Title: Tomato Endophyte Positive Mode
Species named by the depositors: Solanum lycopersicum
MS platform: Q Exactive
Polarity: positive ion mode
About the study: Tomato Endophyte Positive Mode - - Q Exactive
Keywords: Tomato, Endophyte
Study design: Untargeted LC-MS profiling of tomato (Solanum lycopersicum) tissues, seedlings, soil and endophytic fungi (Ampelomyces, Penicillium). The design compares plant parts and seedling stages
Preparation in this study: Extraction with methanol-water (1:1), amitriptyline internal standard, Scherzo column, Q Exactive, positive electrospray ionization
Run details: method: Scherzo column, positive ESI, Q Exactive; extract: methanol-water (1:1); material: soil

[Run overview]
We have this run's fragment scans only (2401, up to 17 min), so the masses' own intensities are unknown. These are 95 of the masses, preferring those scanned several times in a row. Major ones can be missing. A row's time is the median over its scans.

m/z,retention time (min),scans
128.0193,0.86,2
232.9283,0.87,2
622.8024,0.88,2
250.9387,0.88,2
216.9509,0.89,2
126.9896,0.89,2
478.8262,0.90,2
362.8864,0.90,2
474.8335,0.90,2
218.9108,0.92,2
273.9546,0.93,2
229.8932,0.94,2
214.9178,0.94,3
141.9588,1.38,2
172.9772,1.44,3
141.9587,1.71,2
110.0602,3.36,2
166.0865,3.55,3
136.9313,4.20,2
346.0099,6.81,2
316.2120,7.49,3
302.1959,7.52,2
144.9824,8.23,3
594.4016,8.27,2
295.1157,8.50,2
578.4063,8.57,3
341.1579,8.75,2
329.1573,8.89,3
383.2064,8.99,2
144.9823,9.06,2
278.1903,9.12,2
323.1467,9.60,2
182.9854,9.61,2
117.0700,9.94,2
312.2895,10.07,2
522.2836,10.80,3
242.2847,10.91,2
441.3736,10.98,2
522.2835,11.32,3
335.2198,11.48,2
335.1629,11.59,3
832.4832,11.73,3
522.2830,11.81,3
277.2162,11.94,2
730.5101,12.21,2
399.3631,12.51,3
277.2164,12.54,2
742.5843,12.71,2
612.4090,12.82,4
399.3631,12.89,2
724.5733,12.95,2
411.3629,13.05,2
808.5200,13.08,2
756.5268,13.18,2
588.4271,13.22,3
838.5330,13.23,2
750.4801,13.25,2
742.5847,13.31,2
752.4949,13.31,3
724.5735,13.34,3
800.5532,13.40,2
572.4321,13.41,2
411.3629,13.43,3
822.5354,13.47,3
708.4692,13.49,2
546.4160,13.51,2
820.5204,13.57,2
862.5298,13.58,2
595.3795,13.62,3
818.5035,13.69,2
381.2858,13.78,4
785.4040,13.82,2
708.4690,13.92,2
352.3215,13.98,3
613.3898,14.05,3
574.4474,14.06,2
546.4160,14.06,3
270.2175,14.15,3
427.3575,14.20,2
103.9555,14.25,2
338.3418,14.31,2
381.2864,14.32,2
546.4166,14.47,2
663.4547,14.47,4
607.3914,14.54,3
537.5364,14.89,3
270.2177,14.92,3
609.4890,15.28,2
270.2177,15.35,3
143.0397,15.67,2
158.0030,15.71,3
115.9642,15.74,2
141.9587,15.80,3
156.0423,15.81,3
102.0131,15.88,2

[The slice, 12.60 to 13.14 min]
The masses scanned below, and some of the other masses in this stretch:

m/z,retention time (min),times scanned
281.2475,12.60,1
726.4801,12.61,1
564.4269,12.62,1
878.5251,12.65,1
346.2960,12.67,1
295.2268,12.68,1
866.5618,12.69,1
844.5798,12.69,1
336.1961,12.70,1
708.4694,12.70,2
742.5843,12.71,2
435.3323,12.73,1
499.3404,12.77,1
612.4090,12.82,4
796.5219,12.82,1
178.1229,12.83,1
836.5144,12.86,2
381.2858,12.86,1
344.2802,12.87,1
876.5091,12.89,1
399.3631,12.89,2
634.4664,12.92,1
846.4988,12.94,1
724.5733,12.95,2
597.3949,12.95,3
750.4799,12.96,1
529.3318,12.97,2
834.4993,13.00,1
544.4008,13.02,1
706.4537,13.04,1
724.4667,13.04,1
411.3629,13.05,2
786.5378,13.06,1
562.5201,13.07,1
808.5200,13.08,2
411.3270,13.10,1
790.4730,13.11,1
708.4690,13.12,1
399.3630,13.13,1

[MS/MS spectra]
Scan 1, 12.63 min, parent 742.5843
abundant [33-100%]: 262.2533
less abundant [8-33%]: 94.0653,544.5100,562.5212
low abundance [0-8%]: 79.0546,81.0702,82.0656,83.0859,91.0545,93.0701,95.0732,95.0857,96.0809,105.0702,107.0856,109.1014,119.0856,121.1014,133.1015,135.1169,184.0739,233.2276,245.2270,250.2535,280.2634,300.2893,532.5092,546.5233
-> C42H80NO9+; most likely C42H79NO9 as [M+H]+. No structure assigned. Class: Sphingolipids.
Assigned peaks: 79.0546 = C6H7+; 81.0702 = C6H9+; 91.0545 = C7H7+; 93.0701 = C7H9+; 94.0653 = C6H8N+; 95.0857 = C7H11+; 105.0702 = C8H9+; 107.0856 = C8H11+; 119.0856 = C9H11+; 121.1014 = C9H13+; 245.2270 = C18H29+; 250.2535 = C17H32N+; 262.2533 = C18H32N+; 280.2634 = C18H34NO+; 544.5100 = C36H66NO2+; 562.5212 = C36H68NO3+

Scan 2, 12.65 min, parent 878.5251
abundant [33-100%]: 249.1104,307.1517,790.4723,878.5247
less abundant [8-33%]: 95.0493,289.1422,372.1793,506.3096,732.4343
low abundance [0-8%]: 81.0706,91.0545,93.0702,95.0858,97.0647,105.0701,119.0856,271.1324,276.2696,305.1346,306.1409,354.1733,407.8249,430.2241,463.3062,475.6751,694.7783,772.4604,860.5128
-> Fragments with one fitting formula: 105.0701 C8H9+, 95.0858 C7H11+, 81.0706 C6H9+.

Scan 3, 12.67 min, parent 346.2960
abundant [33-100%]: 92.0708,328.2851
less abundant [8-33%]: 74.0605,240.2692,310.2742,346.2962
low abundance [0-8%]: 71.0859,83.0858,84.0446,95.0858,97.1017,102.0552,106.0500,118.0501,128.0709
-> C19H40NO4+; most likely C19H39NO4 as [M+H]+. No structure assigned. Class: Fatty Acyls.
Assigned peaks: 74.0605 = C3H8NO+; 83.0858 = C6H11+; 92.0708 = C3H10NO2+; 97.1017 = C7H13+; 102.0552 = C4H8NO2+; 118.0501 = C4H8NO3+; 240.2692 = C16H34N+; 310.2742 = C19H36NO2+ loss of 2 H2O; 328.2851 = C19H38NO3+ loss of H2O; 346.2962 = C19H40NO4+ precursor
Possible structures for C19H39NO4 [M+H]+ (probability): CCCCCCCCCCCCCCC(O)C(=O)NC(CO)CO (in silico) (0.16); not listed (0.84)

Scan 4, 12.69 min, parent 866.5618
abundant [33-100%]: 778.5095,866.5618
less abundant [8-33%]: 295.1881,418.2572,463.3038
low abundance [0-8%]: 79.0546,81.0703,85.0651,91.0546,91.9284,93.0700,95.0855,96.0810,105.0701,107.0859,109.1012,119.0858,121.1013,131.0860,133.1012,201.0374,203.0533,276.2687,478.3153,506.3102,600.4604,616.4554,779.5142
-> Fragments with one fitting formula: 105.0701 C8H9+, 79.0546 C6H7+.

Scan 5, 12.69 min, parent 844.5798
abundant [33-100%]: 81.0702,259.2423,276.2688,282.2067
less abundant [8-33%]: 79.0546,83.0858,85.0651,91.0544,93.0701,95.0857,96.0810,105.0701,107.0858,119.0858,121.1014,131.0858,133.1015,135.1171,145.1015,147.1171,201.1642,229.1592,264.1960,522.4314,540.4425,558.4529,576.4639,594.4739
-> Fragments with one fitting formula: 147.1171 C11H15+, 145.1015 C11H13+, 135.1171 C10H15+, 133.1015 C10H13+, 131.0858 C10H11+, 121.1014 C9H13+, 119.0858 C9H11+, 107.0858 C8H11+, 105.0701 C8H9+, 96.0810 C6H10N+, 95.0857 C7H11+, 93.0701 C7H9+, 91.0544 C7H7+, 83.0858 C6H11+, 81.0702 C6H9+, 79.0546 C6H7+. Possible markers: 91.0544 (benzyl or tropylium).

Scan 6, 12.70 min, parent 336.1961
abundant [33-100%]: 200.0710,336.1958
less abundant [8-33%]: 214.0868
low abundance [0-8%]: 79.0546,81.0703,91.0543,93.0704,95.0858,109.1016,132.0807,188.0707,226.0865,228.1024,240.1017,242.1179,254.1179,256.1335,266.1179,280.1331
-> Ion formula C22H26NO2+; adduct and structure open.
Assigned peaks: 81.0703 = C6H9+; 95.0858 = C7H11+; 200.0710 = C12H10NO2+; 214.0868 = C13H12NO2+; 226.0865 = C14H12NO2+; 228.1024 = C14H14NO2+; 254.1179 = C16H16NO2+ loss of C6H10; 336.1958 = C22H26NO2+ precursor

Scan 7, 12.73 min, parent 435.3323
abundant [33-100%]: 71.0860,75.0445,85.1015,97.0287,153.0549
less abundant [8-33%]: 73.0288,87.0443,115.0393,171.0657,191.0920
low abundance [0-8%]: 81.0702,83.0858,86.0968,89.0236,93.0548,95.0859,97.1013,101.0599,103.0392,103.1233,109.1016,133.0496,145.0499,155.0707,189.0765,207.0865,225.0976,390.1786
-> Candidate ion formulas, none certain: C23H47O7+ 0.64; C24H43N4O3+ 0.20. If right, neutral C23H46O7, [M+H]+. Assuming C23H47O7+: fragment formulas: 225.0976 C8H17O7+, 207.0865 C8H15O6+, 191.0920 C8H15O5+, 189.0765 C8H13O5+, 171.0657 C8H11O4+, 155.0707 C8H11O3+, 153.0549 C8H9O3+, 145.0499 C6H9O4+, 133.0496 C5H9O4+, 115.0393 C5H7O3+, 109.1016 C8H13+, 103.0392 C4H7O3+, 101.0599 C5H9O2+, 97.1013 C7H13+, 97.0287 C5H5O2+, 95.0859 C7H11+, 93.0548 C3H9O3+, 89.0236 C3H5O3+, 87.0443 C4H7O2+, 85.1015 C6H13+, 83.0858 C6H11+, 81.0702 C6H9+, 75.0445 C3H7O2+, 73.0288 C3H5O2+, 71.0860 C5H11+.

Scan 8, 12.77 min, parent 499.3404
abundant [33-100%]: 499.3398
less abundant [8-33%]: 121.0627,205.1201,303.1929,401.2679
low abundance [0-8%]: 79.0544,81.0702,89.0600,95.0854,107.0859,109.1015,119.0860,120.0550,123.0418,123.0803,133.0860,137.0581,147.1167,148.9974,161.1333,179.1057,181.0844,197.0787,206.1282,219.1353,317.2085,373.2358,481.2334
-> Fragments with one fitting formula: 161.1333 C12H17+, 147.1167 C11H15+, 119.0860 C9H11+, 109.1015 C8H13+, 107.0859 C8H11+, 95.0854 C7H11+, 89.0600 C4H9O2+, 81.0702 C6H9+, 79.0544 C6H7+. Possible markers: 89.0600 (polyethylene glycol unit).

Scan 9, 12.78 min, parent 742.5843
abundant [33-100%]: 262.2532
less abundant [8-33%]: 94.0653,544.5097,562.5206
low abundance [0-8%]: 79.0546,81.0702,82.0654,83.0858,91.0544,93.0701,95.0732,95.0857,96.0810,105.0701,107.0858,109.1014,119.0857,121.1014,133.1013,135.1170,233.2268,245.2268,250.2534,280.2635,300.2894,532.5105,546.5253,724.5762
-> C42H80NO9+; most likely C42H79NO9 as [M+H]+. No structure assigned. Class: Sphingolipids.
Assigned peaks: 79.0546 = C6H7+; 81.0702 = C6H9+; 91.0544 = C7H7+; 93.0701 = C7H9+; 94.0653 = C6H8N+; 95.0857 = C7H11+; 105.0701 = C8H9+; 107.0858 = C8H11+; 119.0857 = C9H11+; 121.1014 = C9H13+; 245.2268 = C18H29+; 250.2534 = C17H32N+; 262.2532 = C18H32N+; 280.2635 = C18H34NO+; 300.2894 = C18H38NO2+; 544.5097 = C36H66NO2+; 562.5206 = C36H68NO3+

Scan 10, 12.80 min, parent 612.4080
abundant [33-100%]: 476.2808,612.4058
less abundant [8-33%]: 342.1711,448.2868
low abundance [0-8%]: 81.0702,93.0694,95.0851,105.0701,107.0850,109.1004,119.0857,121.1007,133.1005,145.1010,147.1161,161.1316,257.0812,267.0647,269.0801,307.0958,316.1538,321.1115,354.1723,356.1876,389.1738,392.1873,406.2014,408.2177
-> Best ion formula, uncertain: C31H59NNaO9+. This ion alone may not settle the call.
Assigned peaks: 119.0857 = C9H11+; 257.0812 = C15H13O4+; 392.1873 = C15H31NNaO9+; 448.2868 = C20H43NNaO8+; 476.2808 = C21H43NNaO9+; 612.4058 = C31H59NNaO9+ precursor

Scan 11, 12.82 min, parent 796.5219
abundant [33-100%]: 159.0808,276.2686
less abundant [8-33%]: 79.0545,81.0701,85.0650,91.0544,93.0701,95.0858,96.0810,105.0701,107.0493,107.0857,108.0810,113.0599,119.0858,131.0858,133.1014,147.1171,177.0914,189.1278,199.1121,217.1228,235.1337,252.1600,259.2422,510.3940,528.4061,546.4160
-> Fragments with one fitting formula: 147.1171 C11H15+, 133.1014 C10H13+, 131.0858 C10H11+, 119.0858 C9H11+, 108.0810 C7H10N+, 107.0857 C8H11+, 105.0701 C8H9+, 96.0810 C6H10N+, 95.0858 C7H11+, 93.0701 C7H9+, 91.0544 C7H7+, 81.0701 C6H9+, 79.0545 C6H7+. Possible markers: 91.0544 (benzyl or tropylium).

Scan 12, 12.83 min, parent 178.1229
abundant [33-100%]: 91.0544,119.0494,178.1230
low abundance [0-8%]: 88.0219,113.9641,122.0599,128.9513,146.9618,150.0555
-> Ion formula C11H16NO+; adduct and structure open.
Assigned peaks: 91.0544 = C7H7+ loss of C4H9NO; 119.0494 = C8H7O+ loss of C3H9N; 178.1230 = C11H16NO+ precursor
Possible structures for C11H16NO [M]+ (probability): [(E)-2-(4-hydroxyphenyl)ethenyl]-trimethylazanium, C[N+](C)(C)C=Cc1ccc(O)cc1 (0.12); trimethyl(phenacyl)azanium, C[N+](C)(C)CC(=O)c1ccccc1 (0.10); trimethyl-(4-methylbenzoyl)azanium, Cc1ccc(C(=O)[N+](C)(C)C)cc1 (0.06); (2-formylphenyl)methyl-trimethylazanium, C[N+](C)(C)Cc1ccccc1C=O (0.05); not listed (0.67)

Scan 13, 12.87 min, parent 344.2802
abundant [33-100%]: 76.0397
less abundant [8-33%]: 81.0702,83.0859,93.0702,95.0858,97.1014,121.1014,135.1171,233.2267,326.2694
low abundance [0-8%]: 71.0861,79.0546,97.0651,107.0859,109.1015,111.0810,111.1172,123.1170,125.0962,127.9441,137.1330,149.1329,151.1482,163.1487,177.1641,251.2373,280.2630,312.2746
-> Ion formula C19H38NO4+; adduct and structure open. Class: Carboxylic acids and derivatives.
Assigned peaks: 71.0861 = C5H11+; 76.0397 = C2H6NO2+; 79.0546 = C6H7+; 81.0702 = C6H9+; 83.0859 = C6H11+; 93.0702 = C7H9+; 95.0858 = C7H11+; 97.0651 = C6H9O+; 97.1014 = C7H13+; 107.0859 = C8H11+; 109.1015 = C8H13+; 111.1172 = C8H15+; 121.1014 = C9H13+; 135.1171 = C10H15+; 149.1329 = C11H17+; 233.2267 = C17H29+; 251.2373 = C17H31O+ loss of C2H7NO3; 326.2694 = C19H36NO3+ loss of H2O

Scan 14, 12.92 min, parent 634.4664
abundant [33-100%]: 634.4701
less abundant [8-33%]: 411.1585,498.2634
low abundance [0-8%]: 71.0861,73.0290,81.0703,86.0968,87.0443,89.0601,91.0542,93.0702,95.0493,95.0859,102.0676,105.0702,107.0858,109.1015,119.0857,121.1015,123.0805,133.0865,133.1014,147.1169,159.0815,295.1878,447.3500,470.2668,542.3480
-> Fragments with one fitting formula: 147.1169 C11H15+, 133.1014 C10H13+, 133.0865 C6H13O3+, 121.1015 C9H13+, 119.0857 C9H11+, 109.1015 C8H13+, 107.0858 C8H11+, 105.0702 C8H9+, 95.0859 C7H11+, 93.0702 C7H9+, 91.0542 C7H7+, 89.0601 C4H9O2+, 87.0443 C4H7O2+, 86.0968 C5H12N+, 81.0703 C6H9+, 73.0290 C3H5O2+, 71.0861 C5H11+. Possible markers: 133.0865 (polyethylene glycol unit), 89.0601 (polyethylene glycol unit).

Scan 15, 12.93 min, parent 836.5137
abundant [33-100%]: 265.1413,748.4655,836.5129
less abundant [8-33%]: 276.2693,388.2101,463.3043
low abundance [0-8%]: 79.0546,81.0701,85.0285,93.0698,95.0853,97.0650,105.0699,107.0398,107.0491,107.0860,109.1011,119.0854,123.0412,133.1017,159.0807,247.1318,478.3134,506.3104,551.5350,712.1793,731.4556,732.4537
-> Fragments with one fitting formula: 133.1017 C10H13+, 119.0854 C9H11+, 109.1011 C8H13+, 107.0860 C8H11+, 105.0699 C8H9+, 95.0853 C7H11+, 93.0698 C7H9+, 85.0285 C4H5O2+, 81.0701 C6H9+, 79.0546 C6H7+.

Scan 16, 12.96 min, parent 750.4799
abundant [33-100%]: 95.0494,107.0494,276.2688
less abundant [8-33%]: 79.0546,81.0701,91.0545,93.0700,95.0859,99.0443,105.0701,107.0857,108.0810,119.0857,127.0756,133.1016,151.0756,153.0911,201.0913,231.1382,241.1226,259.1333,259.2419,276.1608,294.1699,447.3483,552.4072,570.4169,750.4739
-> Losses from the precursor: C6H12O6 to 570.4169. Fragments with one fitting formula: 133.1016 C10H13+, 119.0857 C9H11+, 108.0810 C7H10N+, 107.0857 C8H11+, 105.0701 C8H9+, 95.0859 C7H11+, 93.0700 C7H9+, 91.0545 C7H7+, 81.0701 C6H9+, 79.0546 C6H7+. Candidate ion formulas, none certain: C41H68NO11+ 0.19.

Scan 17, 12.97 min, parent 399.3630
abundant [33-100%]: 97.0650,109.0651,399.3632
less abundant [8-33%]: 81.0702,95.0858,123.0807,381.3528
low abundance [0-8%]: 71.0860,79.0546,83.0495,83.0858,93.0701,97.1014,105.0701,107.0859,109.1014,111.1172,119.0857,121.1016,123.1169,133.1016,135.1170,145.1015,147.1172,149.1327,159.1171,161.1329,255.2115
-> Tentatively campest-4-en-3-one, CC(C)C(C)CCC(C)C1CCC2C3CCC4=CC(=O)CCC4(C)C3CCC12C (C28H46O, [M+H]+). Class: Steroids and steroid derivatives.
Assigned peaks: 79.0546 = C6H7+; 81.0702 = C6H9+; 83.0495 = C5H7O+; 83.0858 = C6H11+; 93.0701 = C7H9+; 95.0858 = C7H11+; 97.0650 = C6H9O+; 97.1014 = C7H13+; 107.0859 = C8H11+; 109.0651 = C7H9O+; 109.1014 = C8H13+; 123.0807 = C8H11O+; 135.1170 = C10H15+; 159.1171 = C12H15+; 381.3528 = C28H45+ loss of H2O; 399.3632 = C28H47O+ precursor
Possible structures for C28H46O [M+H]+ (probability): campest-4-en-3-one, CC(C)C(C)CCC(C)C1CCC2C3CCC4=CC(=O)CCC4(C)C3CCC12C (0.70); CCC(C)CCCC(C)C1CCC2C3CCC4=CC(=O)CCC4(C)C3CCC12C (0.03); not listed (0.27)

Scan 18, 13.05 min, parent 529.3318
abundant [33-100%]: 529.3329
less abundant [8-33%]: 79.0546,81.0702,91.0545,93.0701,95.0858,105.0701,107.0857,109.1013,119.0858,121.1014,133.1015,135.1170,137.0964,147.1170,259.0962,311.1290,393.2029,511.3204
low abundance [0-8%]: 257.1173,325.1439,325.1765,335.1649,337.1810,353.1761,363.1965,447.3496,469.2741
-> Losses from the precursor: H2O to 511.3204. Candidate ion formulas, none certain: C35H45O4+ 0.84. Assuming C35H45O4+: fragments: 511.3204 C35H43O3+, 469.2741 C32H37O3+, 363.1965 C24H27O3+, 353.1761 C22H25O4+, 337.1810 C22H25O3+, 335.1649 C22H23O3+, 325.1439 C20H21O4+, 311.1290 C19H19O4+, 259.0962 C15H15O4+, 257.1173 C16H17O3+, 147.1170 C11H15+, 137.0964 C9H13O+, 135.1170 C10H15+, 133.1015 C10H13+, 121.1014 C9H13+, 119.0858 C9H11+, 109.1013 C8H13+, 107.0857 C8H11+, 105.0701 C8H9+, 95.0858 C7H11+, 93.0701 C7H9+, 91.0545 C7H7+, 81.0702 C6H9+, 79.0546 C6H7+.

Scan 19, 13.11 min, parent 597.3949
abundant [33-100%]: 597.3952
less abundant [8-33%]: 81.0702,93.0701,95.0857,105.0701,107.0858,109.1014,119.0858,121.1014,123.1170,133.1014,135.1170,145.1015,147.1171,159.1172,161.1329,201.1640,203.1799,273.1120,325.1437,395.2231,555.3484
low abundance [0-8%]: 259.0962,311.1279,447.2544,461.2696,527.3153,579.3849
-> Best ion formula, uncertain: C40H53O4+.
Assigned peaks: 81.0702 = C6H9+; 93.0701 = C7H9+; 95.0857 = C7H11+; 105.0701 = C8H9+; 107.0858 = C8H11+; 109.1014 = C8H13+; 119.0858 = C9H11+; 121.1014 = C9H13+; 123.1170 = C9H15+; 133.1014 = C10H13+; 135.1170 = C10H15+; 145.1015 = C11H13+; 147.1171 = C11H15+; 159.1172 = C12H15+; 161.1329 = C12H17+; 201.1640 = C15H21+; 203.1799 = C15H23+; 259.0962 = C15H15O4+; 273.1120 = C16H17O4+; 311.1279 = C19H19O4+; 325.1437 = C20H21O4+; 395.2231 = C25H31O4+; 447.2544 = C29H35O4+; 461.2696 = C30H37O4+; 527.3153 = C35H43O4+ loss of C5H10; 555.3484 = C37H47O4+ loss of C3H6; 579.3849 = C40H51O3+ loss of H2O; 597.3952 = C40H53O4+ precursor

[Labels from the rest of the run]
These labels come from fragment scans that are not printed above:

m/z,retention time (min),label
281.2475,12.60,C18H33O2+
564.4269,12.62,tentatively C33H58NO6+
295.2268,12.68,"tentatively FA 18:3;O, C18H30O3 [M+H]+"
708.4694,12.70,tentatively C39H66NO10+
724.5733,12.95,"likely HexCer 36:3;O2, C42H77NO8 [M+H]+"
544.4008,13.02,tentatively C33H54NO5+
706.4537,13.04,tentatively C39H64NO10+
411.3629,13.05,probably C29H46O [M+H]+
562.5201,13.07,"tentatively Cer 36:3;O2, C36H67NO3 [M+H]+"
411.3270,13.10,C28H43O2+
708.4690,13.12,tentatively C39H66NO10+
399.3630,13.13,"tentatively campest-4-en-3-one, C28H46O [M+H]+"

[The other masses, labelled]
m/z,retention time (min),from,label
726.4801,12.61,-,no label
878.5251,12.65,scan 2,no label
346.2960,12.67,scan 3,probably C19H39NO4 [M+H]+
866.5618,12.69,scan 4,no label
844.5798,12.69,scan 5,no label
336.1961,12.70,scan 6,C22H26NO2+
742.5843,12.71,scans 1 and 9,probably C42H79NO9 [M+H]+
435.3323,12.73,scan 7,no label
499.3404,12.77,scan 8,no label
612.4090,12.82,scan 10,tentatively C31H59NNaO9+
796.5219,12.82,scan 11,no label
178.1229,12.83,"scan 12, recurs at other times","C11H16NO+ (perhaps background, or a peak's tail)"
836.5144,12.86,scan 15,no label
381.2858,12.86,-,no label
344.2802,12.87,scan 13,C19H38NO4+
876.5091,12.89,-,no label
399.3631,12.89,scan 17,"tentatively campest-4-en-3-one, C28H46O [M+H]+"
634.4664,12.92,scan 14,no label
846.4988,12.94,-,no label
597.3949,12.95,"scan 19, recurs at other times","tentatively C40H53O4+ (perhaps background, or a peak's tail)"
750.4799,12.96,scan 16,no label
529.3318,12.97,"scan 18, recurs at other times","no label (perhaps background, or a peak's tail)"
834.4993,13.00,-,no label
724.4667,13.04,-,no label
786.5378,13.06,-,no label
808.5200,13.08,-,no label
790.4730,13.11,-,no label